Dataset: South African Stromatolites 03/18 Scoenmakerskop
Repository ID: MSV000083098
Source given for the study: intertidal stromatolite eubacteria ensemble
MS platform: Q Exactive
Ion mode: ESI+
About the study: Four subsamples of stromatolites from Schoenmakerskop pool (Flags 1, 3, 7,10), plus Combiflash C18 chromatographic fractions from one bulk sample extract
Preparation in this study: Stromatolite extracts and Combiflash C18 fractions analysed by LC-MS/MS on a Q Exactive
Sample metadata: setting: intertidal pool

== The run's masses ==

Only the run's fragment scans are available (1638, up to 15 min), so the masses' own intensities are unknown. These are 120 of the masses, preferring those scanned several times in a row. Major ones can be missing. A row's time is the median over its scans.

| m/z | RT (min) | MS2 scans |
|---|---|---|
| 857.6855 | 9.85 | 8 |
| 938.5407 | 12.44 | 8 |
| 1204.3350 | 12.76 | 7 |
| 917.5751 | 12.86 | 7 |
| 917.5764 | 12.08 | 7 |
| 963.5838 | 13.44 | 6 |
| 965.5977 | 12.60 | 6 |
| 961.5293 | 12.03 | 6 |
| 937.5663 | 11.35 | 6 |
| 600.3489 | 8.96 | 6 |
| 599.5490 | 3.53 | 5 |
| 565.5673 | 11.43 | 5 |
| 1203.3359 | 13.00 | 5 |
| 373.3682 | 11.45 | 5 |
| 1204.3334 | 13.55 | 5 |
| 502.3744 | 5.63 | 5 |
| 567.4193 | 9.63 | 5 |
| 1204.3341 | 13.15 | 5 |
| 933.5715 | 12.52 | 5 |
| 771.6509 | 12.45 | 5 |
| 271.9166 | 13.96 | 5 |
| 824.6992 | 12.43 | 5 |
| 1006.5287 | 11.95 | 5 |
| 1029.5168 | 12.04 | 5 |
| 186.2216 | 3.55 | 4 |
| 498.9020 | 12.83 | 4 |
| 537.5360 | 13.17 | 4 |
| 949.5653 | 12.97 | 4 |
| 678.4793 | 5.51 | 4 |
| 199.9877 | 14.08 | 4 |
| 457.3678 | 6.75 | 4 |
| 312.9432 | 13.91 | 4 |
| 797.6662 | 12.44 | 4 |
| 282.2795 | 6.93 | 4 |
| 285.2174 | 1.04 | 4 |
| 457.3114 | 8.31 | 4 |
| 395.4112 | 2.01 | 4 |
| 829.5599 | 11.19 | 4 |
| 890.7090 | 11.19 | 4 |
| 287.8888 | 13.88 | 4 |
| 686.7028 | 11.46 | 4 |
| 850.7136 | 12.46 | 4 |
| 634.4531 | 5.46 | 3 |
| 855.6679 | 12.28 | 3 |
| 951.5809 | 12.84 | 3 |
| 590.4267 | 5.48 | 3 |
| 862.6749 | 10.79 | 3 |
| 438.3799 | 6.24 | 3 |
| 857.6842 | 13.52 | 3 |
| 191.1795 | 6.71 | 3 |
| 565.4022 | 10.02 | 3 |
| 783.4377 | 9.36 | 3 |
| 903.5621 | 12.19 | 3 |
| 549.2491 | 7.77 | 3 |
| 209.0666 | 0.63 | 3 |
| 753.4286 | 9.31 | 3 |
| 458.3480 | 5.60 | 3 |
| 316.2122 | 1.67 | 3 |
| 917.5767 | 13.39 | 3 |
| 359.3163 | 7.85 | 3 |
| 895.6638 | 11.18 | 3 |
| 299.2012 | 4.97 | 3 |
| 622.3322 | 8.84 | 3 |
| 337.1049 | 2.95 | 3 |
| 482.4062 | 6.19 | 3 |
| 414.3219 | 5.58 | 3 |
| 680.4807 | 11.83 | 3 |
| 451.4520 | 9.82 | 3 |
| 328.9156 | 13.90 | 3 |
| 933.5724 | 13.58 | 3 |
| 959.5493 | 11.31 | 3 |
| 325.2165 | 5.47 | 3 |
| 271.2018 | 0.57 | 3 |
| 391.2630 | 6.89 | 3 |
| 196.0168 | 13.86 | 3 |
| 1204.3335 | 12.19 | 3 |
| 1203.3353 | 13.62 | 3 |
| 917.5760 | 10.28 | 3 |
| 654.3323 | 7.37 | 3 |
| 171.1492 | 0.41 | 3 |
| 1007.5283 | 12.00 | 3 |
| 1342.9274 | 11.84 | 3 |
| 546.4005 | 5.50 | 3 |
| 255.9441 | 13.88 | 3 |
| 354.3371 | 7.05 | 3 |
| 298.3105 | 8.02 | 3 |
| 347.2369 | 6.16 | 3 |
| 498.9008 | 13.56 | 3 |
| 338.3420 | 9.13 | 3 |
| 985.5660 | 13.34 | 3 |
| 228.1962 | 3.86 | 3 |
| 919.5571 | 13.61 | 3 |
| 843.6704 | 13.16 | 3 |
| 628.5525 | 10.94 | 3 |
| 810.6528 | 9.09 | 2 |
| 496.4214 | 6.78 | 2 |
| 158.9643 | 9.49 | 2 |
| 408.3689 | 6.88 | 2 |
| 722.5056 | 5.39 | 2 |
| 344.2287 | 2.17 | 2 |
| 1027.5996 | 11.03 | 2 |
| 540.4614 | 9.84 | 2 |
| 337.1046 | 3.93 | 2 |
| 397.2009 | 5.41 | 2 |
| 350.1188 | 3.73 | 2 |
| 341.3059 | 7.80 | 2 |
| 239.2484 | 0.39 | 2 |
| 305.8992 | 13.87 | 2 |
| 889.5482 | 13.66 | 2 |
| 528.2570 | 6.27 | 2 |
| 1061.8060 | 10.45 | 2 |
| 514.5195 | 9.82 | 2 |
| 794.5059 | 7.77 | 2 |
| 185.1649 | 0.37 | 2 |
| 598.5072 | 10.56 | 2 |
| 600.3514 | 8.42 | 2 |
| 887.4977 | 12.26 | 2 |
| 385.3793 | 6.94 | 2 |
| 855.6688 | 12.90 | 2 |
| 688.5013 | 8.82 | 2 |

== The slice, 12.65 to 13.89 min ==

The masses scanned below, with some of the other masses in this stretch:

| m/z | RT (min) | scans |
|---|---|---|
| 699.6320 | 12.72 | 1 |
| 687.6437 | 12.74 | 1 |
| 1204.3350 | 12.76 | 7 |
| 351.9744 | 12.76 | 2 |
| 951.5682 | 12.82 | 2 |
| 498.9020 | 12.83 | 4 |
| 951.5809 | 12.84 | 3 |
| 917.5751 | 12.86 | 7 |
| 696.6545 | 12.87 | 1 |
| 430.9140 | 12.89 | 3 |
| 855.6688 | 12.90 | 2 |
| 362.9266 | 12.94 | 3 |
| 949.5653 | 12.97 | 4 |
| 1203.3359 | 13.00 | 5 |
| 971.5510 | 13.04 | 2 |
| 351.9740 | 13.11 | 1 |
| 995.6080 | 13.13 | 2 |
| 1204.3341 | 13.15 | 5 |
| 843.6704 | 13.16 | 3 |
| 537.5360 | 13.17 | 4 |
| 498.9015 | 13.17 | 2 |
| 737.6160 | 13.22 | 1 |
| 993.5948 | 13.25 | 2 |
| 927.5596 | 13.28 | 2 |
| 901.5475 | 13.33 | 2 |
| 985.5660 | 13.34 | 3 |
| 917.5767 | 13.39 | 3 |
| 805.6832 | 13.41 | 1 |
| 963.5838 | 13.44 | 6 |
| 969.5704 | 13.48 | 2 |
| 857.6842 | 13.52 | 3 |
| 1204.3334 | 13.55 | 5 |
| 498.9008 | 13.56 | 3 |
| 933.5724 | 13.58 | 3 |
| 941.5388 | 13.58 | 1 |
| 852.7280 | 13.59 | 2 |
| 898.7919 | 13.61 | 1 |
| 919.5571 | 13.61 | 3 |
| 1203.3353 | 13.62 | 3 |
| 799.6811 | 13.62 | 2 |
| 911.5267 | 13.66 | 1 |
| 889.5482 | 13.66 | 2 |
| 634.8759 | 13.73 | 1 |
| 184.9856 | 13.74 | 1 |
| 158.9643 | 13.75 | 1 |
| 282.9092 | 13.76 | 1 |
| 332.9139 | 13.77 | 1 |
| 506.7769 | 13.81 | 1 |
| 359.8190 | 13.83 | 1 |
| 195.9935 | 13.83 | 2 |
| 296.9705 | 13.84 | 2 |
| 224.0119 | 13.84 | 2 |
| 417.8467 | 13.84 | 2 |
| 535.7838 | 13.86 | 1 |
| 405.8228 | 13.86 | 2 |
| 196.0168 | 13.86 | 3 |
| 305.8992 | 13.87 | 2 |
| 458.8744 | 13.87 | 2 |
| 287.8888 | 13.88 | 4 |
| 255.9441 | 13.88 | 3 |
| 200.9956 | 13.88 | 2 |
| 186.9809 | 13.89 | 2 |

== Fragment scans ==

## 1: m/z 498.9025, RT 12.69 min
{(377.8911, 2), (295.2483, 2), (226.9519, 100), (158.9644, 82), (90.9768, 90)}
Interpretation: Likely salt cluster ion.

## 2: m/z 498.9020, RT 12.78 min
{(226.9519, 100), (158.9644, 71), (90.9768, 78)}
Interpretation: Likely salt cluster ion.

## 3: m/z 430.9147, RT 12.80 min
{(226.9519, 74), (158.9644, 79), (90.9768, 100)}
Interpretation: Likely salt cluster ion.

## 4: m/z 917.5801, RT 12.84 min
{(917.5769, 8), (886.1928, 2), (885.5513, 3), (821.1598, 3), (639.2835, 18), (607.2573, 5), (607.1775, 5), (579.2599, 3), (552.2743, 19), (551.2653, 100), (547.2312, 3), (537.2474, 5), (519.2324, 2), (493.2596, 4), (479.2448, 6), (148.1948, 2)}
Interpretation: Tentative composition C56H77N4O7+.
Possible structures for C56H76N4O7 [M+H]+ (probability): C=Cc1c(C)c2cc3nc(c4c5nc(cc6[nH]c(cc1[nH]2)c(C)c6CC)C(C)=C5C(=O)OC4(OC)C(=O)OC)C(CCC(=O)OCC=C(C)CCCC(C)CCCC(C)CCCC(C)C)C3C: 0.11 | C=Cc1c2[nH]c(c1C)C=C1N=C(C(=C(O)C(=O)OC)C3=NC(=CC4=NC(=C2)C(C)=C4CC)C(C)=C3C(=O)OC)C(CCC(=O)OCC=C(C)CCCC(C)CCCC(C)CCCC(C)C)C1C: 0.06 | not listed: 0.83
Assigned peaks: 917.5769 precursor | 639.2835 C36H39N4O7+ | 552.2743 C35H38NO5+ | 551.2653 C33H35N4O4+

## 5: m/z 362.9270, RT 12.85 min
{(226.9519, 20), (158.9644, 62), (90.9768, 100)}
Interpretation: Likely salt cluster ion.

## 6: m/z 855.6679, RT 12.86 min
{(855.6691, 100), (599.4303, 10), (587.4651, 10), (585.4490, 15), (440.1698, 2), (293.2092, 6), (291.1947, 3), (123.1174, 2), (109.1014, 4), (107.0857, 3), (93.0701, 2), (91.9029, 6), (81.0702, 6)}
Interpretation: By mass alone: 123.1174 C9H15+, 109.1014 C8H13+, 107.0857 C8H11+, 93.0701 C7H9+, 81.0702 C6H9+. No confident formula. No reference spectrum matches.

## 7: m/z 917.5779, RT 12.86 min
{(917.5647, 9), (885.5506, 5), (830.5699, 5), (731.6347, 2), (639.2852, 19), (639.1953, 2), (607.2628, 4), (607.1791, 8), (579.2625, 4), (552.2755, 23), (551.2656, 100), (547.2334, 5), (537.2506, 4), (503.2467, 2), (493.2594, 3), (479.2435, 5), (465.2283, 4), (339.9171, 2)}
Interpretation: Tentative composition C56H77N4O7+.
Possible structures for C56H76N4O7 [M+H]+ (probability): C=Cc1c(C)c2cc3nc(c4c5nc(cc6[nH]c(cc1[nH]2)c(C)c6CC)C(C)=C5C(=O)OC4(OC)C(=O)OC)C(CCC(=O)OCC=C(C)CCCC(C)CCCC(C)CCCC(C)C)C3C: 0.11 | C=Cc1c2[nH]c(c1C)C=C1N=C(C(=C(O)C(=O)OC)C3=NC(=CC4=NC(=C2)C(C)=C4CC)C(C)=C3C(=O)OC)C(CCC(=O)OCC=C(C)CCCC(C)CCCC(C)CCCC(C)C)C1C: 0.06 | not listed: 0.83
Assigned peaks: 885.5506 C55H73N4O6+ (CH4O lost) | 552.2755 C35H38NO5+ | 551.2656 C33H35N4O4+ | 547.2334 C33H31N4O4+

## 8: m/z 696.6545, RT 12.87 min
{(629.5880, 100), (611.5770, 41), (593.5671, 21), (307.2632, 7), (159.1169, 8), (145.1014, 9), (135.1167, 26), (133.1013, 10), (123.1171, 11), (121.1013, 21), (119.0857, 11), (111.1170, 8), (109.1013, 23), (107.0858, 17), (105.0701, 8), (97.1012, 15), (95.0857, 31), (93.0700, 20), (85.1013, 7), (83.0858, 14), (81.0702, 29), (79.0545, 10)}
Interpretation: C43H86NO5+; most likely C43H82O5 as [M+NH4]+. No structure assigned.
Assigned peaks: 629.5880 C42H77O3+ | 611.5770 C42H75O2+ | 593.5671 C42H73O+ | 307.2632 C20H35O2+ | 159.1169 C12H15+ | 145.1014 C11H13+ | 135.1167 C10H15+ | 133.1013 C10H13+ | 123.1171 C9H15+ | 121.1013 C9H13+ | 119.0857 C9H11+ | 111.1170 C8H15+ | 109.1013 C8H13+ | 107.0858 C8H11+ | 105.0701 C8H9+ | 97.1012 C7H13+ | 95.0857 C7H11+ | 93.0700 C7H9+ | 85.1013 C6H13+ | 83.0858 C6H11+ | 81.0702 C6H9+ | 79.0545 C6H7+

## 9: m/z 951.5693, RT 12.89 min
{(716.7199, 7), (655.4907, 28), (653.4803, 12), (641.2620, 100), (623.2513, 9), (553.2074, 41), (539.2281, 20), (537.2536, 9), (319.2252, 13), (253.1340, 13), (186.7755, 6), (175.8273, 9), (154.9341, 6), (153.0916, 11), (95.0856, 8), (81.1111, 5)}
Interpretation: By mass alone: 153.0916 C9H13O2+, 95.0856 C7H11+. No confident formula. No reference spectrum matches.

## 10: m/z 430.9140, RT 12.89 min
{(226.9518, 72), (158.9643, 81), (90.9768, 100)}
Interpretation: Likely salt cluster ion.

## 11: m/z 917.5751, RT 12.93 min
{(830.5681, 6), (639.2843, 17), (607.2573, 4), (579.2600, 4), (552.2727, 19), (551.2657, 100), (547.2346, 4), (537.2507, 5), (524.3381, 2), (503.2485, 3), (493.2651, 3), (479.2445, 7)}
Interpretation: Tentative composition C56H77N4O7+.
Possible structures for C56H76N4O7 [M+H]+ (probability): C=Cc1c(C)c2cc3nc(c4c5nc(cc6[nH]c(cc1[nH]2)c(C)c6CC)C(C)=C5C(=O)OC4(OC)C(=O)OC)C(CCC(=O)OCC=C(C)CCCC(C)CCCC(C)CCCC(C)C)C3C: 0.12 | C=Cc1c2[nH]c(c1C)C=C1N=C(C(=C(O)C(=O)OC)C3=NC(=CC4=NC(=C2)C(C)=C4CC)C(C)=C3C(=O)OC)C(CCC(=O)OCC=C(C)CCCC(C)CCCC(C)CCCC(C)C)C1C: 0.06 | not listed: 0.82
Assigned peaks: 639.2843 C36H39N4O7+ | 579.2600 C34H35N4O5+ | 552.2727 C30H38N3O7+ | 551.2657 C33H35N4O4+ | 537.2507 C32H33N4O4+

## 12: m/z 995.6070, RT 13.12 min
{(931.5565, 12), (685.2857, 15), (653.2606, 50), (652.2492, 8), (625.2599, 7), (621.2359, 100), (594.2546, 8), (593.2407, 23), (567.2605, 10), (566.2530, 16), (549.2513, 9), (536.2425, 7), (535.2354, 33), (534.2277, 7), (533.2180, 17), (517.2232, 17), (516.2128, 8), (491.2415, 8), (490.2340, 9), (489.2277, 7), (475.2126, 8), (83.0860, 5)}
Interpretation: By mass alone: 83.0860 C6H11+. No confident formula. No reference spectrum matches.

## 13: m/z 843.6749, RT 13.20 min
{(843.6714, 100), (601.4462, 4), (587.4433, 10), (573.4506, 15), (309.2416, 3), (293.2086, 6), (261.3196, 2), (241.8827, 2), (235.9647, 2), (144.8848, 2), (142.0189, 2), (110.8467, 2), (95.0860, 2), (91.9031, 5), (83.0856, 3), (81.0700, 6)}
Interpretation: By mass alone: 95.0860 C7H11+, 83.0856 C6H11+, 81.0700 C6H9+. No confident formula. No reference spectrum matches.

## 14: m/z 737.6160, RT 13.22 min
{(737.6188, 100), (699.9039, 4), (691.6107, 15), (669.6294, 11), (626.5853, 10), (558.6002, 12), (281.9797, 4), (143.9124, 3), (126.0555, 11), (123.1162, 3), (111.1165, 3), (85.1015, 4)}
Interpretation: Neutral losses: CH2O2 to 691.6107. By mass alone: 126.0555 C6H8NO2+, 111.1165 C8H15+, 85.1015 C6H13+. No confident formula. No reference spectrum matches.

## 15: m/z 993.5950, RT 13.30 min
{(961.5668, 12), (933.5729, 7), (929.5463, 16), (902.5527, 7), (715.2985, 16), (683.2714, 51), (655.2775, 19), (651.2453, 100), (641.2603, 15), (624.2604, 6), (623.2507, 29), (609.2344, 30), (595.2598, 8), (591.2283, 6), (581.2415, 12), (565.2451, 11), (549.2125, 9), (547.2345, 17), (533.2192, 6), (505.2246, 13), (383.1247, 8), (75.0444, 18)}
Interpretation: Neutral losses: CH4O to 961.5668. By mass alone: 75.0444 C3H7O2+. No confident formula. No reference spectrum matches.

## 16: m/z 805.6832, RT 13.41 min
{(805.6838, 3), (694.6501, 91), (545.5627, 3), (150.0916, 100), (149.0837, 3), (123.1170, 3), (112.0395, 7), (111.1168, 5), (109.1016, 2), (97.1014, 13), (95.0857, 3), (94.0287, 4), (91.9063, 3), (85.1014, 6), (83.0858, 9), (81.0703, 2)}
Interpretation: By mass alone: 150.0916 C9H12NO+, 112.0395 C5H6NO2+, 97.1014 C7H13+, 85.1014 C6H13+, 83.0858 C6H11+. No confident formula. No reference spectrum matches.

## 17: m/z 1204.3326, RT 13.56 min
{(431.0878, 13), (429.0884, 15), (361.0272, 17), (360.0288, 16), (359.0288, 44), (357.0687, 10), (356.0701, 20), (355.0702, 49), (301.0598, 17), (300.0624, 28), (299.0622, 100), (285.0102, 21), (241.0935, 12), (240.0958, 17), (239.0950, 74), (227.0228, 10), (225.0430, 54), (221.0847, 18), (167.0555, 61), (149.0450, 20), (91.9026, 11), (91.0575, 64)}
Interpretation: Likely siloxane background ion.

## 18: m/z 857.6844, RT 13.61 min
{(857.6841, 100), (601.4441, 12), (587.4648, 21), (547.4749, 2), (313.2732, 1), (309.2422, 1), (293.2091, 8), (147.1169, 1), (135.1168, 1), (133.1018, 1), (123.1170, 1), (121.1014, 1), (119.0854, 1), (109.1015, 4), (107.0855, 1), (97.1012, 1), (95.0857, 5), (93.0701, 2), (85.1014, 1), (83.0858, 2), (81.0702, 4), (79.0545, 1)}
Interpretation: Tentative composition C51H94NaO8+.
Assigned peaks: 857.6841 precursor | 601.4441 C35H62NaO6+ | 587.4648 C35H64NaO5+ | 547.4749 C35H63O4+ | 313.2732 C19H37O3+ | 309.2422 C19H33O3+ | 293.2091 C16H30NaO3+ | 147.1169 C11H15+ | 135.1168 C10H15+ | 133.1018 C10H13+ | 123.1170 C9H15+ | 121.1014 C9H13+ | 119.0854 C9H11+ | 109.1015 C8H13+ | 107.0855 C8H11+ | 97.1012 C7H13+ | 95.0857 C7H11+ | 93.0701 C7H9+ | 85.1014 C6H13+ | 83.0858 C6H11+ | 81.0702 C6H9+ | 79.0545 C6H7+

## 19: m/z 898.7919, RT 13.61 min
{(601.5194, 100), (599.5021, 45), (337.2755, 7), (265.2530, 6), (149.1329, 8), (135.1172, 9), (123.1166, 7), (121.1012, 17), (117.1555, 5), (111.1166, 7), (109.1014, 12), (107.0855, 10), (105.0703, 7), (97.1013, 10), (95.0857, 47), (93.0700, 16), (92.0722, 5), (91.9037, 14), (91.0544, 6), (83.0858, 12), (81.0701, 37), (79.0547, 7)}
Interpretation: C57H104NO6+; most likely C57H100O6 as [M+NH4]+. No structure assigned. Class: Glycerolipids.
Assigned peaks: 601.5194 C39H69O4+ | 599.5021 C39H67O4+ | 265.2530 C18H33O+ | 149.1329 C11H17+ | 135.1172 C10H15+ | 123.1166 C9H15+ | 121.1012 C9H13+ | 111.1166 C8H15+ | 109.1014 C8H13+ | 107.0855 C8H11+ | 105.0703 C8H9+ | 97.1013 C7H13+ | 95.0857 C7H11+ | 93.0700 C7H9+ | 91.0544 C7H7+ | 83.0858 C6H11+ | 81.0701 C6H9+ | 79.0547 C6H7+

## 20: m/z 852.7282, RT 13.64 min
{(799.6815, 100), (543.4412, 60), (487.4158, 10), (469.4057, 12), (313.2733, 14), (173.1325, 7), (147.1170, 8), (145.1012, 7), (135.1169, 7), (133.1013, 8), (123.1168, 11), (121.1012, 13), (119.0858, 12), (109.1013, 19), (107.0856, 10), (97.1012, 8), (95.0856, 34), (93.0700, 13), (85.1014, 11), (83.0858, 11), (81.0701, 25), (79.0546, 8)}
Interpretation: Tentative composition C51H98NO8+.
Assigned peaks: 799.6815 C51H91O6+ (2 H2O + NH3 lost) | 313.2733 C19H37O3+ | 173.1325 C13H17+ | 147.1170 C11H15+ | 145.1012 C11H13+ | 135.1169 C10H15+ | 133.1013 C10H13+ | 123.1168 C9H15+ | 121.1012 C9H13+ | 119.0858 C9H11+ | 109.1013 C8H13+ | 107.0856 C8H11+ | 97.1012 C7H13+ | 95.0856 C7H11+ | 93.0700 C7H9+ | 85.1014 C6H13+ | 83.0858 C6H11+ | 81.0701 C6H9+ | 79.0546 C6H7+

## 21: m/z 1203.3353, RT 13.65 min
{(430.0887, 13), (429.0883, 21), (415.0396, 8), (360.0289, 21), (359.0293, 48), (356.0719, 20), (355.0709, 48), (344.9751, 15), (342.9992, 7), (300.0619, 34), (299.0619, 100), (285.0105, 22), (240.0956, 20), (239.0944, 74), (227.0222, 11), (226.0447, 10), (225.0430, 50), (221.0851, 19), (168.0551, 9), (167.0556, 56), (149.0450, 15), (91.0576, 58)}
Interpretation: Likely siloxane background ion.

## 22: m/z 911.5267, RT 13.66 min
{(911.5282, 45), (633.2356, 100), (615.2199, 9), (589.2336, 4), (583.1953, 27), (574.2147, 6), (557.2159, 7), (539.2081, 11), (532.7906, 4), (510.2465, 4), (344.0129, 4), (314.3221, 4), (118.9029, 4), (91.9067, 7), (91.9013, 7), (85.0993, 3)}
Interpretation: C54H72N4NaO7+; most likely C54H72N4O7 as [M+Na]+. No structure assigned.

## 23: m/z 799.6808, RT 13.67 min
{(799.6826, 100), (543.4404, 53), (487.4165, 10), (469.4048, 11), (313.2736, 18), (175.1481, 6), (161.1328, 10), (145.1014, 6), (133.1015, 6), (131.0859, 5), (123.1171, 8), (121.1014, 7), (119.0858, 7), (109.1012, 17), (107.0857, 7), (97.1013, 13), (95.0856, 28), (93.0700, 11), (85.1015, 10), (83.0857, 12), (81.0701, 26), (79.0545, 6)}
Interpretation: Tentative composition C51H91O6+.
Assigned peaks: 799.6826 precursor | 543.4404 C35H59O4+ | 487.4165 C32H55O3+ | 469.4048 C32H53O2+ | 313.2736 C19H37O3+ | 175.1481 C13H19+ | 161.1328 C12H17+ | 145.1014 C11H13+ | 133.1015 C10H13+ | 131.0859 C10H11+ | 123.1171 C9H15+ | 121.1014 C9H13+ | 119.0858 C9H11+ | 109.1012 C8H13+ | 107.0857 C8H11+ | 97.1013 C7H13+ | 95.0856 C7H11+ | 93.0700 C7H9+ | 85.1015 C6H13+ | 83.0857 C6H11+ | 81.0701 C6H9+ | 79.0545 C6H7+

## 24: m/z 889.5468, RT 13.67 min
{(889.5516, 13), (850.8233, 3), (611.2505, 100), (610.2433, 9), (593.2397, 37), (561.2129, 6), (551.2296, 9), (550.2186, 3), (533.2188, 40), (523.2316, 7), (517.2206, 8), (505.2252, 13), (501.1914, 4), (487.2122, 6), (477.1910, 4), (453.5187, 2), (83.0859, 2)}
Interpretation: Elutes with scan 22, and together they fit one molecule, C54H72N4O7, as [M+Na]+ there and [M+H]+ here. The ion is then C54H73N4O7+.
Assigned peaks: 889.5516 precursor | 611.2505 C34H35N4O7+ | 593.2397 C34H33N4O6+ | 561.2129 C33H29N4O5+ | 551.2296 C32H31N4O5+ | 533.2188 C32H29N4O4+

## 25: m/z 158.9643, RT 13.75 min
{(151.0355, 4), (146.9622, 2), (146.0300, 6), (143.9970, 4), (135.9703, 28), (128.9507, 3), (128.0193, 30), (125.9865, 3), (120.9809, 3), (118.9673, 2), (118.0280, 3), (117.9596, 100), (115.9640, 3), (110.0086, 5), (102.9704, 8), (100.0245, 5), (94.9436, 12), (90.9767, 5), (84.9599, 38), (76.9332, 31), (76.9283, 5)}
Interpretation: Likely salt cluster ion.

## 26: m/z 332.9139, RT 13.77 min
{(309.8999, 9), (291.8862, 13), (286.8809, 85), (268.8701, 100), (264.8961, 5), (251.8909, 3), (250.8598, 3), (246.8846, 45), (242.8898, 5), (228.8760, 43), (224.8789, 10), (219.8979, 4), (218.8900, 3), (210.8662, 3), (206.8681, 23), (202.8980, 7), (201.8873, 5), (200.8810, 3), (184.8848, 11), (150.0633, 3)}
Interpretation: Likely inorganic or metal-containing ion.

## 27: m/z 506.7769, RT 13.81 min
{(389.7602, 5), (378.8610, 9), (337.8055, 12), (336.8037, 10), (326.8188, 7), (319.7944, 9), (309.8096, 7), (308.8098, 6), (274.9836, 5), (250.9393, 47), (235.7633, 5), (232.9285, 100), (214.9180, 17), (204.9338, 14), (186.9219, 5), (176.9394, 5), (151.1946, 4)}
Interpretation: Likely inorganic or metal-containing ion.

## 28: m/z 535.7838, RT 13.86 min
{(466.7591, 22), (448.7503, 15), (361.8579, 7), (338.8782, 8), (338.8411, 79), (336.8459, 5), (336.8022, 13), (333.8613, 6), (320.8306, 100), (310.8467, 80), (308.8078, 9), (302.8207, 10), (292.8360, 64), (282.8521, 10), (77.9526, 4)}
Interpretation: Likely inorganic or metal-containing ion.

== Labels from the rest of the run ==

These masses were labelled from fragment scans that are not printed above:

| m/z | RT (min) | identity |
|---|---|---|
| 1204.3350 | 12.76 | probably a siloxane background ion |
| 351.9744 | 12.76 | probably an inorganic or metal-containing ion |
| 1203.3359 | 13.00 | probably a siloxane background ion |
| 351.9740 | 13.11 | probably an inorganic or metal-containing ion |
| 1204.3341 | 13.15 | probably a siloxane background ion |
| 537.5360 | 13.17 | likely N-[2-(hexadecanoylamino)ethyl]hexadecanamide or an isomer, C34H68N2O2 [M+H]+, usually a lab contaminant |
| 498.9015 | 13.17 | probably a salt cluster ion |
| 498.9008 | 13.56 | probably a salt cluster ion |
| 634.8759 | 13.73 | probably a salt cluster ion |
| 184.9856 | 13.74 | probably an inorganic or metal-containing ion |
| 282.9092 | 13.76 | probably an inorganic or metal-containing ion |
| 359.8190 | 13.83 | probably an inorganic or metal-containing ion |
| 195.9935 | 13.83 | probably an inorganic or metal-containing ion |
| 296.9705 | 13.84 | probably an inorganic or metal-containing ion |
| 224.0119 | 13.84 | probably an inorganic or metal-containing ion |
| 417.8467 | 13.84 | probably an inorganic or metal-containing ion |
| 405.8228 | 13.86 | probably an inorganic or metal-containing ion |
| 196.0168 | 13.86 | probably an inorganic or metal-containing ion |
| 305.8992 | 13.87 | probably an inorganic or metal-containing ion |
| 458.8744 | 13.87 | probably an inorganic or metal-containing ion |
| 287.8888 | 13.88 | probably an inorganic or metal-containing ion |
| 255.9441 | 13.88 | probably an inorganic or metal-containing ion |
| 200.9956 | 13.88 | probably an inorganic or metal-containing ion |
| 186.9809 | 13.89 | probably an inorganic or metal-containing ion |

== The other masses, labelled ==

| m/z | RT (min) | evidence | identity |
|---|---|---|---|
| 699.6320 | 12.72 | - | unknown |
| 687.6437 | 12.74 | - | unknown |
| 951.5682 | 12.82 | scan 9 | unknown |
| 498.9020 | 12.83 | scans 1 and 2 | probably a salt cluster ion |
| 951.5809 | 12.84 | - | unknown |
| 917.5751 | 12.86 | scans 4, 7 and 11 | tentatively C56H77N4O7+ |
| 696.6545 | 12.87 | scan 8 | probably C43H82O5 [M+NH4]+ |
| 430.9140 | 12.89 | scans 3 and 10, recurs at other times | probably a salt cluster ion (perhaps background, or a peak's tail) |
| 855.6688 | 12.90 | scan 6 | unknown |
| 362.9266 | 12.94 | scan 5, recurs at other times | probably a salt cluster ion (perhaps background, or a peak's tail) |
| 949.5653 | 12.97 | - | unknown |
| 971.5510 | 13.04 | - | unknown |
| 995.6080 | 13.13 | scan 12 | unknown |
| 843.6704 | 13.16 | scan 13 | unknown |
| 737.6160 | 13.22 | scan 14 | unknown |
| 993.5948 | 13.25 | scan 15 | unknown |
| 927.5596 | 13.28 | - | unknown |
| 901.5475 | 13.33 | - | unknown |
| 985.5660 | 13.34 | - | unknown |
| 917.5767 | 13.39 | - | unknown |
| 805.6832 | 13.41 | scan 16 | unknown |
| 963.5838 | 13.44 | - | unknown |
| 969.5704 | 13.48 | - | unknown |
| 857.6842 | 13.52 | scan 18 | tentatively C51H94NaO8+ |
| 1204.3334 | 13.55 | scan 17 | probably a siloxane background ion |
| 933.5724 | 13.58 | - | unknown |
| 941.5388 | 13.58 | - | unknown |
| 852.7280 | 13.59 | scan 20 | tentatively C51H98NO8+ |
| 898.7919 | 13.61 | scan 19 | probably C57H100O6 [M+NH4]+ |
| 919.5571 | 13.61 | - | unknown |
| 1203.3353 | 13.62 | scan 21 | probably a siloxane background ion |
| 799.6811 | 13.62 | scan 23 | tentatively C51H91O6+ |
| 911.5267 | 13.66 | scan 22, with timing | probably [M+Na]+ of the molecule that gives 889.5482 (C54H72N4O7) |
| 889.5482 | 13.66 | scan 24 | probably C54H72N4O7 [M+H]+ |
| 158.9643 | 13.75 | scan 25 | probably a salt cluster ion |
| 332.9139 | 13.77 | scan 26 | probably an inorganic or metal-containing ion |
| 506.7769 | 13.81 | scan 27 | probably an inorganic or metal-containing ion |
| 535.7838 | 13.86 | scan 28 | probably an inorganic or metal-containing ion |

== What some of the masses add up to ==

- At 13.66 min, 2 masses probably come from one molecule, C54H72N4O7: 889.5482 [M+H]+ and 911.5267 [M+Na]+.